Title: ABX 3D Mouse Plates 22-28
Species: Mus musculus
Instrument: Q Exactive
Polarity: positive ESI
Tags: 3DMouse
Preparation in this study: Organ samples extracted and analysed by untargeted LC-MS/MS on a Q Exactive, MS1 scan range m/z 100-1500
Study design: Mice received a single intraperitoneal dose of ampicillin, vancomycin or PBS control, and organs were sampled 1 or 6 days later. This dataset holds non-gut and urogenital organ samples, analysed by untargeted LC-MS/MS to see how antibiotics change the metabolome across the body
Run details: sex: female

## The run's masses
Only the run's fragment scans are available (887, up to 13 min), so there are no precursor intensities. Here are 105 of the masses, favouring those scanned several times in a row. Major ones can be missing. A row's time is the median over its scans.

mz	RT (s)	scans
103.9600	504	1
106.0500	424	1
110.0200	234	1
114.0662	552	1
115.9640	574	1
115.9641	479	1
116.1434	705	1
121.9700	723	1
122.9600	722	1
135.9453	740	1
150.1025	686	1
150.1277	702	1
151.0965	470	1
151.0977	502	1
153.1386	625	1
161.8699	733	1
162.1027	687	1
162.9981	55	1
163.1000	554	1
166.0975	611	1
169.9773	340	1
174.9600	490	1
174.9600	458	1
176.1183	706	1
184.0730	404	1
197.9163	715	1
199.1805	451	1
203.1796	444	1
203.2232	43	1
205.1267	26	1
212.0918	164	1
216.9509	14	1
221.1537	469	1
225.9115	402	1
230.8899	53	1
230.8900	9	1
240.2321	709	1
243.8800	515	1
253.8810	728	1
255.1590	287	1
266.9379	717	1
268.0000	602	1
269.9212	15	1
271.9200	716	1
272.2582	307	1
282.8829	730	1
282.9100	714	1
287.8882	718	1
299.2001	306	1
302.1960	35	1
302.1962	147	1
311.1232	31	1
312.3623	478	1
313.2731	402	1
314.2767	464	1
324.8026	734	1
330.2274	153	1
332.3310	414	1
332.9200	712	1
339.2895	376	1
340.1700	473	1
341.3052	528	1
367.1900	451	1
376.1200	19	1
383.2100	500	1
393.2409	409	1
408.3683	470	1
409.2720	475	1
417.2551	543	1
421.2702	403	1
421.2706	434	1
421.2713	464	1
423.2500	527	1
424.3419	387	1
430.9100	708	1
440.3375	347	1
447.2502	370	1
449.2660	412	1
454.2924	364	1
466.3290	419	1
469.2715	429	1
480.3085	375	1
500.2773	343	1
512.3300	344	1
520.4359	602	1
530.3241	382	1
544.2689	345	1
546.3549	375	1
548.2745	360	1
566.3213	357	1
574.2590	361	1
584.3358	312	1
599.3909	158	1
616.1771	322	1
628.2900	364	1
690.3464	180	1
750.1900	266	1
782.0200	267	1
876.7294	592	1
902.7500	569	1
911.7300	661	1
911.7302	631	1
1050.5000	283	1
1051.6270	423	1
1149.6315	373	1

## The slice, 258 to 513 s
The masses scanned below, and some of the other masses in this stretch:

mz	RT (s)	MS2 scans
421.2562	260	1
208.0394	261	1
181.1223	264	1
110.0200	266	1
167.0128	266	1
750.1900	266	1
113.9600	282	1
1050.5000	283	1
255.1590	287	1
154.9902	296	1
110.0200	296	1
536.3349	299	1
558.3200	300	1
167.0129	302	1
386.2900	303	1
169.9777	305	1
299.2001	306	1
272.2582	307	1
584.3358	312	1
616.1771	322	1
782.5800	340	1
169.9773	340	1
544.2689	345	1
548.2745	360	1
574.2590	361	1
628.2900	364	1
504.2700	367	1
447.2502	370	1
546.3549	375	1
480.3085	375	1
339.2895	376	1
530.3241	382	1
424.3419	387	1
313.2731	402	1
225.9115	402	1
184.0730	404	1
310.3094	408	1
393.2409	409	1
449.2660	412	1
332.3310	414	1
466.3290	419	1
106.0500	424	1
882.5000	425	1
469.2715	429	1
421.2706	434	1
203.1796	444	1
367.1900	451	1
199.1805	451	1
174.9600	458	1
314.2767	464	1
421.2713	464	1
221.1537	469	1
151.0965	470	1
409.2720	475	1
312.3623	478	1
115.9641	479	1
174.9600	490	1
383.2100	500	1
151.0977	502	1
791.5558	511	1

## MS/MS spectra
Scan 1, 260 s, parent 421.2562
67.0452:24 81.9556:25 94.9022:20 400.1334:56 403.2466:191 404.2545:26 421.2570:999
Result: Composition C22H38NaO6+; not identified further. A better scan would help confirm this.
Assigned peaks:
  421.2570 = C22H38NaO6+ precursor
  404.2545 = C22H37NaO5+•
  403.2466 = C22H36NaO5+ (H2O lost)

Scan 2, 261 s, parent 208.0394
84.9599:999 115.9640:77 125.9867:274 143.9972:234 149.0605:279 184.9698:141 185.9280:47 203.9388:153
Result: Reads as inorganic or metal-containing ion.

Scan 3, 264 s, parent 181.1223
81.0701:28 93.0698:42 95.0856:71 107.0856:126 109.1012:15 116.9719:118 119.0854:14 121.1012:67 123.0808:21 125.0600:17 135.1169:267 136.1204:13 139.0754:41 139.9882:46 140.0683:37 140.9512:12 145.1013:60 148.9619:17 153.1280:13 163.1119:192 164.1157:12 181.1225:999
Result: [M+H]+ of C11H16O2, probably Dihydroactinidiolide, CC1(C)CCCC2(C)OC(=O)C=C12.
Possible structures for C11H16O2 [M+H]+ (probability):
  0.87 Dihydroactinidiolide, CC1(C)CCCC2(C)OC(=O)C=C12
  0.13 other
Assigned peaks:
  181.1225 = C11H17O2+ precursor
  163.1119 = C11H15O+ (H2O lost)
  153.1280 = C10H17O+ (CO lost)
  145.1013 = C11H13+ (2 H2O lost)
  139.0754 = C8H11O2+ (C3H6 lost)
  135.1169 = C10H15+ (CH2O2 lost)
  125.0600 = C7H9O2+ (C4H8 lost)
  123.0808 = C8H11O+ (C3H6O lost)
  121.1012 = C9H13+ (C2H4O2 lost)
  119.0854 = C9H11+ (C2H6O2 lost)
  109.1012 = C8H13+ (C3H4O2 lost)
  107.0856 = C8H11+ (C3H6O2 lost)
  95.0856 = C7H11+ (C4H6O2 lost)
  93.0698 = C7H9+ (C4H8O2 lost)
  81.0701 = C6H9+

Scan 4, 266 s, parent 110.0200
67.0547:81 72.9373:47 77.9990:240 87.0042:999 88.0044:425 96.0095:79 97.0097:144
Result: Reads as inorganic or metal-containing ion.

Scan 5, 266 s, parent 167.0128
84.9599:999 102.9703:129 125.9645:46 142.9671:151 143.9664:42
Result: Reads as inorganic or metal-containing ion.

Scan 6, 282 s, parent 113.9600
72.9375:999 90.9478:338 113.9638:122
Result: Reads as inorganic or metal-containing ion.

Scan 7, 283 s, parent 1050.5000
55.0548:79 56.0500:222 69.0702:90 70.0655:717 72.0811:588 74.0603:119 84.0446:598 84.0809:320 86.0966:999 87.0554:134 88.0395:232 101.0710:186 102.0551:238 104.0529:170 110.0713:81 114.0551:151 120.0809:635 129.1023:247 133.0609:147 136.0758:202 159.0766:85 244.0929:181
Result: By mass alone: 159.0766 C6H11N2O3+, 136.0758 C8H10NO+, 129.1023 C6H13N2O+, 120.0809 C8H10N+, 114.0551 C5H8NO2+, 110.0713 C5H8N3+, 102.0551 C4H8NO2+, 101.0710 C4H9N2O+, 88.0395 C3H6NO2+, 87.0554 C3H7N2O+, 86.0966 C5H12N+, 84.0809 C5H10N+, 84.0446 C4H6NO+, 74.0603 C3H8NO+, 72.0811 C4H10N+, 70.0655 C4H8N+, 69.0702 C5H9+, 56.0500 C3H6N+, 55.0548 C4H7+. Possible markers: 136.0758 (tyrosine immonium), 120.0809 (phenylalanine immonium), 86.0966 (leucine or isoleucine immonium).

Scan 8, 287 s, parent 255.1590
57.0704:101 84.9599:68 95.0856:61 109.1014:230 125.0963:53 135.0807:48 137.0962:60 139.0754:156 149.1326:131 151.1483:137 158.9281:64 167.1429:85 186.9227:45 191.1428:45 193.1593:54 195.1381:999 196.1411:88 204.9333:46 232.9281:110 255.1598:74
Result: C14H23O4+; most likely C14H22O4 as [M+H]+. No structure assigned.
Assigned peaks:
  255.1598 = C14H23O4+ precursor
  195.1381 = C12H19O2+ (C2H4O2 lost)
  193.1593 = C13H21O+ (CH2O3 lost)
  191.1428 = C13H19O+ (CH2O2 + H2O lost)
  167.1429 = C11H19O+ (C3H4O3 lost)
  151.1483 = C11H19+
  149.1326 = C11H17+
  139.0754 = C8H11O2+
  137.0962 = C9H13O+
  135.0807 = C9H11O+
  125.0963 = C8H13O+
  109.1014 = C8H13+
  95.0856 = C7H11+
  57.0704 = C4H9+

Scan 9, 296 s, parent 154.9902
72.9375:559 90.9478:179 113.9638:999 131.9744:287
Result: Reads as inorganic or metal-containing ion.

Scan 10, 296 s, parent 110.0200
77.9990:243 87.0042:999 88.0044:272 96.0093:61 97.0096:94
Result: Reads as inorganic or metal-containing ion. A better scan would help confirm this.

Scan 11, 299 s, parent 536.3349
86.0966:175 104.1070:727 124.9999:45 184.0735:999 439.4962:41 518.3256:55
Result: Tentatively the lipid LPC 18:2;O (C26H50NO8P, [M+H]+).
Assigned peaks:
  518.3256 = C26H49NO7P+ (H2O lost)
  184.0735 = C5H15NO4P+
  124.9999 = C2H6O4P+
  104.1070 = C5H14NO+
  86.0966 = C5H12N+

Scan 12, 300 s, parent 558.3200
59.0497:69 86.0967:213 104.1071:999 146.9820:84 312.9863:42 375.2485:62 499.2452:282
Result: By mass alone: 104.1071 C5H14NO+, 86.0967 C5H12N+, 59.0497 C3H7O+. Possible markers: 104.1071 (choline), 86.0967 (leucine or isoleucine immonium).

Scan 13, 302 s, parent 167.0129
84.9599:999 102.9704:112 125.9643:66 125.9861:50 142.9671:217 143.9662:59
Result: Reads as inorganic or metal-containing ion.

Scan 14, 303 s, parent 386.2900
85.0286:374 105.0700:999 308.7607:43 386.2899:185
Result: Composition C21H40NO5+; not identified further. A better scan would help confirm this.
Assigned peaks:
  386.2899 = C21H40NO5+ precursor
  105.0700 = C8H9+
  85.0286 = C4H5O2+

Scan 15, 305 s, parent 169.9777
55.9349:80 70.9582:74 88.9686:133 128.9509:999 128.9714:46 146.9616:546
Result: Reads as inorganic or metal-containing ion.

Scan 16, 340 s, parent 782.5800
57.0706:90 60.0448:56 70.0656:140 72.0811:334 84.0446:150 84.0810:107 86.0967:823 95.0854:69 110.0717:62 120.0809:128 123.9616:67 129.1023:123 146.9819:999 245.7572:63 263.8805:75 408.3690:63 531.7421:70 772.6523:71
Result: By mass alone: 129.1023 C6H13N2O+, 120.0809 C8H10N+, 95.0854 C7H11+, 86.0967 C5H12N+, 84.0810 C5H10N+, 84.0446 C4H6NO+, 72.0811 C4H10N+, 70.0656 C4H8N+, 60.0448 C2H6NO+. Possible markers: 86.0967 (leucine or isoleucine immonium), 84.0446 (glutamate or glutamine fragment).

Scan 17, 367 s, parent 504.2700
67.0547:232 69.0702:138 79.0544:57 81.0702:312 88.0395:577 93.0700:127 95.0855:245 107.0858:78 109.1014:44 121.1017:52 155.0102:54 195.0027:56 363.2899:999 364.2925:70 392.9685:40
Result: Tentative formulas, best first: C22H44NNaO8P+ 0.64. The first would be C22H44NO8P as [M+Na]+. Assuming C22H44NNaO8P+: fragment formulas: 195.0027 C3H9NaO6P+, 121.1017 C9H13+, 109.1014 C8H13+, 107.0858 C8H11+, 95.0855 C7H11+, 93.0700 C7H9+, 88.0395 C3H6NO2+, 81.0702 C6H9+, 79.0544 C6H7+, 69.0702 C5H9+, 67.0547 C5H7+.

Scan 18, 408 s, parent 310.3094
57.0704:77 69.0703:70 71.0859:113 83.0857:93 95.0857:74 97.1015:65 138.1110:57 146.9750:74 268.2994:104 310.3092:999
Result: Tentative composition C20H40NO+.
Assigned peaks:
  310.3092 = C20H40NO+ precursor
  268.2994 = C18H38N+ (C2H2O lost)
  97.1015 = C7H13+
  95.0857 = C7H11+
  83.0857 = C6H11+
  71.0859 = C5H11+
  69.0703 = C5H9+
  57.0704 = C4H9+

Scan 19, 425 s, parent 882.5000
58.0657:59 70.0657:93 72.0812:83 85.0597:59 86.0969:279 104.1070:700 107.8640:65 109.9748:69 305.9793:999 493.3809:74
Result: By mass alone: 104.1070 C5H14NO+, 86.0969 C5H12N+, 72.0812 C4H10N+, 70.0657 C4H8N+, 58.0657 C3H8N+. Possible markers: 104.1070 (choline), 86.0969 (leucine or isoleucine immonium).

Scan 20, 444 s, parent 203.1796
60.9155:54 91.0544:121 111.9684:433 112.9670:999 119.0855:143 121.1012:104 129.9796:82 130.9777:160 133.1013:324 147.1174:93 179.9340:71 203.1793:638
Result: Tentative composition C15H23+. Some main peaks are unassigned, so the spectrum may be mixed.

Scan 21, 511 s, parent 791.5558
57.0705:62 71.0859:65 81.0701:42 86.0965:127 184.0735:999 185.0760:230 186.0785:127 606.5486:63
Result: By mass alone: 86.0965 C5H12N+, 71.0859 C5H11+, 57.0705 C4H9+.

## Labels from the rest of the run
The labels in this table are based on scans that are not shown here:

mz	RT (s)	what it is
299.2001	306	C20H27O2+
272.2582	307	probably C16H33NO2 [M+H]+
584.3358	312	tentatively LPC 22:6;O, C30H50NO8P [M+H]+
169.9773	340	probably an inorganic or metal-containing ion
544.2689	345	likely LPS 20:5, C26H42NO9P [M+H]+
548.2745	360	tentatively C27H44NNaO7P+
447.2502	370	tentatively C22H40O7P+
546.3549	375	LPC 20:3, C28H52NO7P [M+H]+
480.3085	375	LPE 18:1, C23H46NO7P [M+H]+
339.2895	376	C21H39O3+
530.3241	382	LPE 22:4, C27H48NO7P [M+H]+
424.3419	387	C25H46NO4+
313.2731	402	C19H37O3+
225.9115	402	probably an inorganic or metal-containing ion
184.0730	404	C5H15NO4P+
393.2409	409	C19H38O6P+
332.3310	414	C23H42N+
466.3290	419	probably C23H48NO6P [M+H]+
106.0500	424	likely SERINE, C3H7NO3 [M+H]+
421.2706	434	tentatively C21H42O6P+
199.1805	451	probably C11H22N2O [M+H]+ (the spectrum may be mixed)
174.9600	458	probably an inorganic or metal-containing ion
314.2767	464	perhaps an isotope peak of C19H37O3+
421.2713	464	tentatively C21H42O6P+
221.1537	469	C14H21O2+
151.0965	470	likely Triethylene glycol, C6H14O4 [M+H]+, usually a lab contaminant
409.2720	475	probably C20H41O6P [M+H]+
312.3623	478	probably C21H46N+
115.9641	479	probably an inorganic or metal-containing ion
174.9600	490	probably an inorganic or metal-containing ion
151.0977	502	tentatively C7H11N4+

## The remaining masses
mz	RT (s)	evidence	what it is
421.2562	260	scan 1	probably C22H38NaO6+
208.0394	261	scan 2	probably an inorganic or metal-containing ion
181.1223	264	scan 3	likely Dihydroactinidiolide, C11H16O2 [M+H]+
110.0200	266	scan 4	probably an inorganic or metal-containing ion
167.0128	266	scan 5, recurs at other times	probably an inorganic or metal-containing ion (perhaps background, or a peak's tail)
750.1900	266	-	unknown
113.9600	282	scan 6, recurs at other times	probably an inorganic or metal-containing ion (perhaps background, or a peak's tail)
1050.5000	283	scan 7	unknown
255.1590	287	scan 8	probably C14H22O4 [M+H]+
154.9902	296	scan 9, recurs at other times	probably an inorganic or metal-containing ion (perhaps background, or a peak's tail)
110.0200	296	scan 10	probably an inorganic or metal-containing ion
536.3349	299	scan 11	tentatively LPC 18:2;O, C26H50NO8P [M+H]+
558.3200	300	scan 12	unknown
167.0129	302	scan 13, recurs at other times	probably an inorganic or metal-containing ion (perhaps background, or a peak's tail)
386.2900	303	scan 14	probably C21H40NO5+
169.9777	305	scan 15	probably an inorganic or metal-containing ion
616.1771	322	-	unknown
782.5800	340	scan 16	unknown
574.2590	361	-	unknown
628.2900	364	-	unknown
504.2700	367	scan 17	unknown
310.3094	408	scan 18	tentatively C20H40NO+
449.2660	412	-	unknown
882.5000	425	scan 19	unknown
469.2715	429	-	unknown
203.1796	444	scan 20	tentatively C15H23+ (the spectrum may be mixed)
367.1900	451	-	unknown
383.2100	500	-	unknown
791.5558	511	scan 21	unknown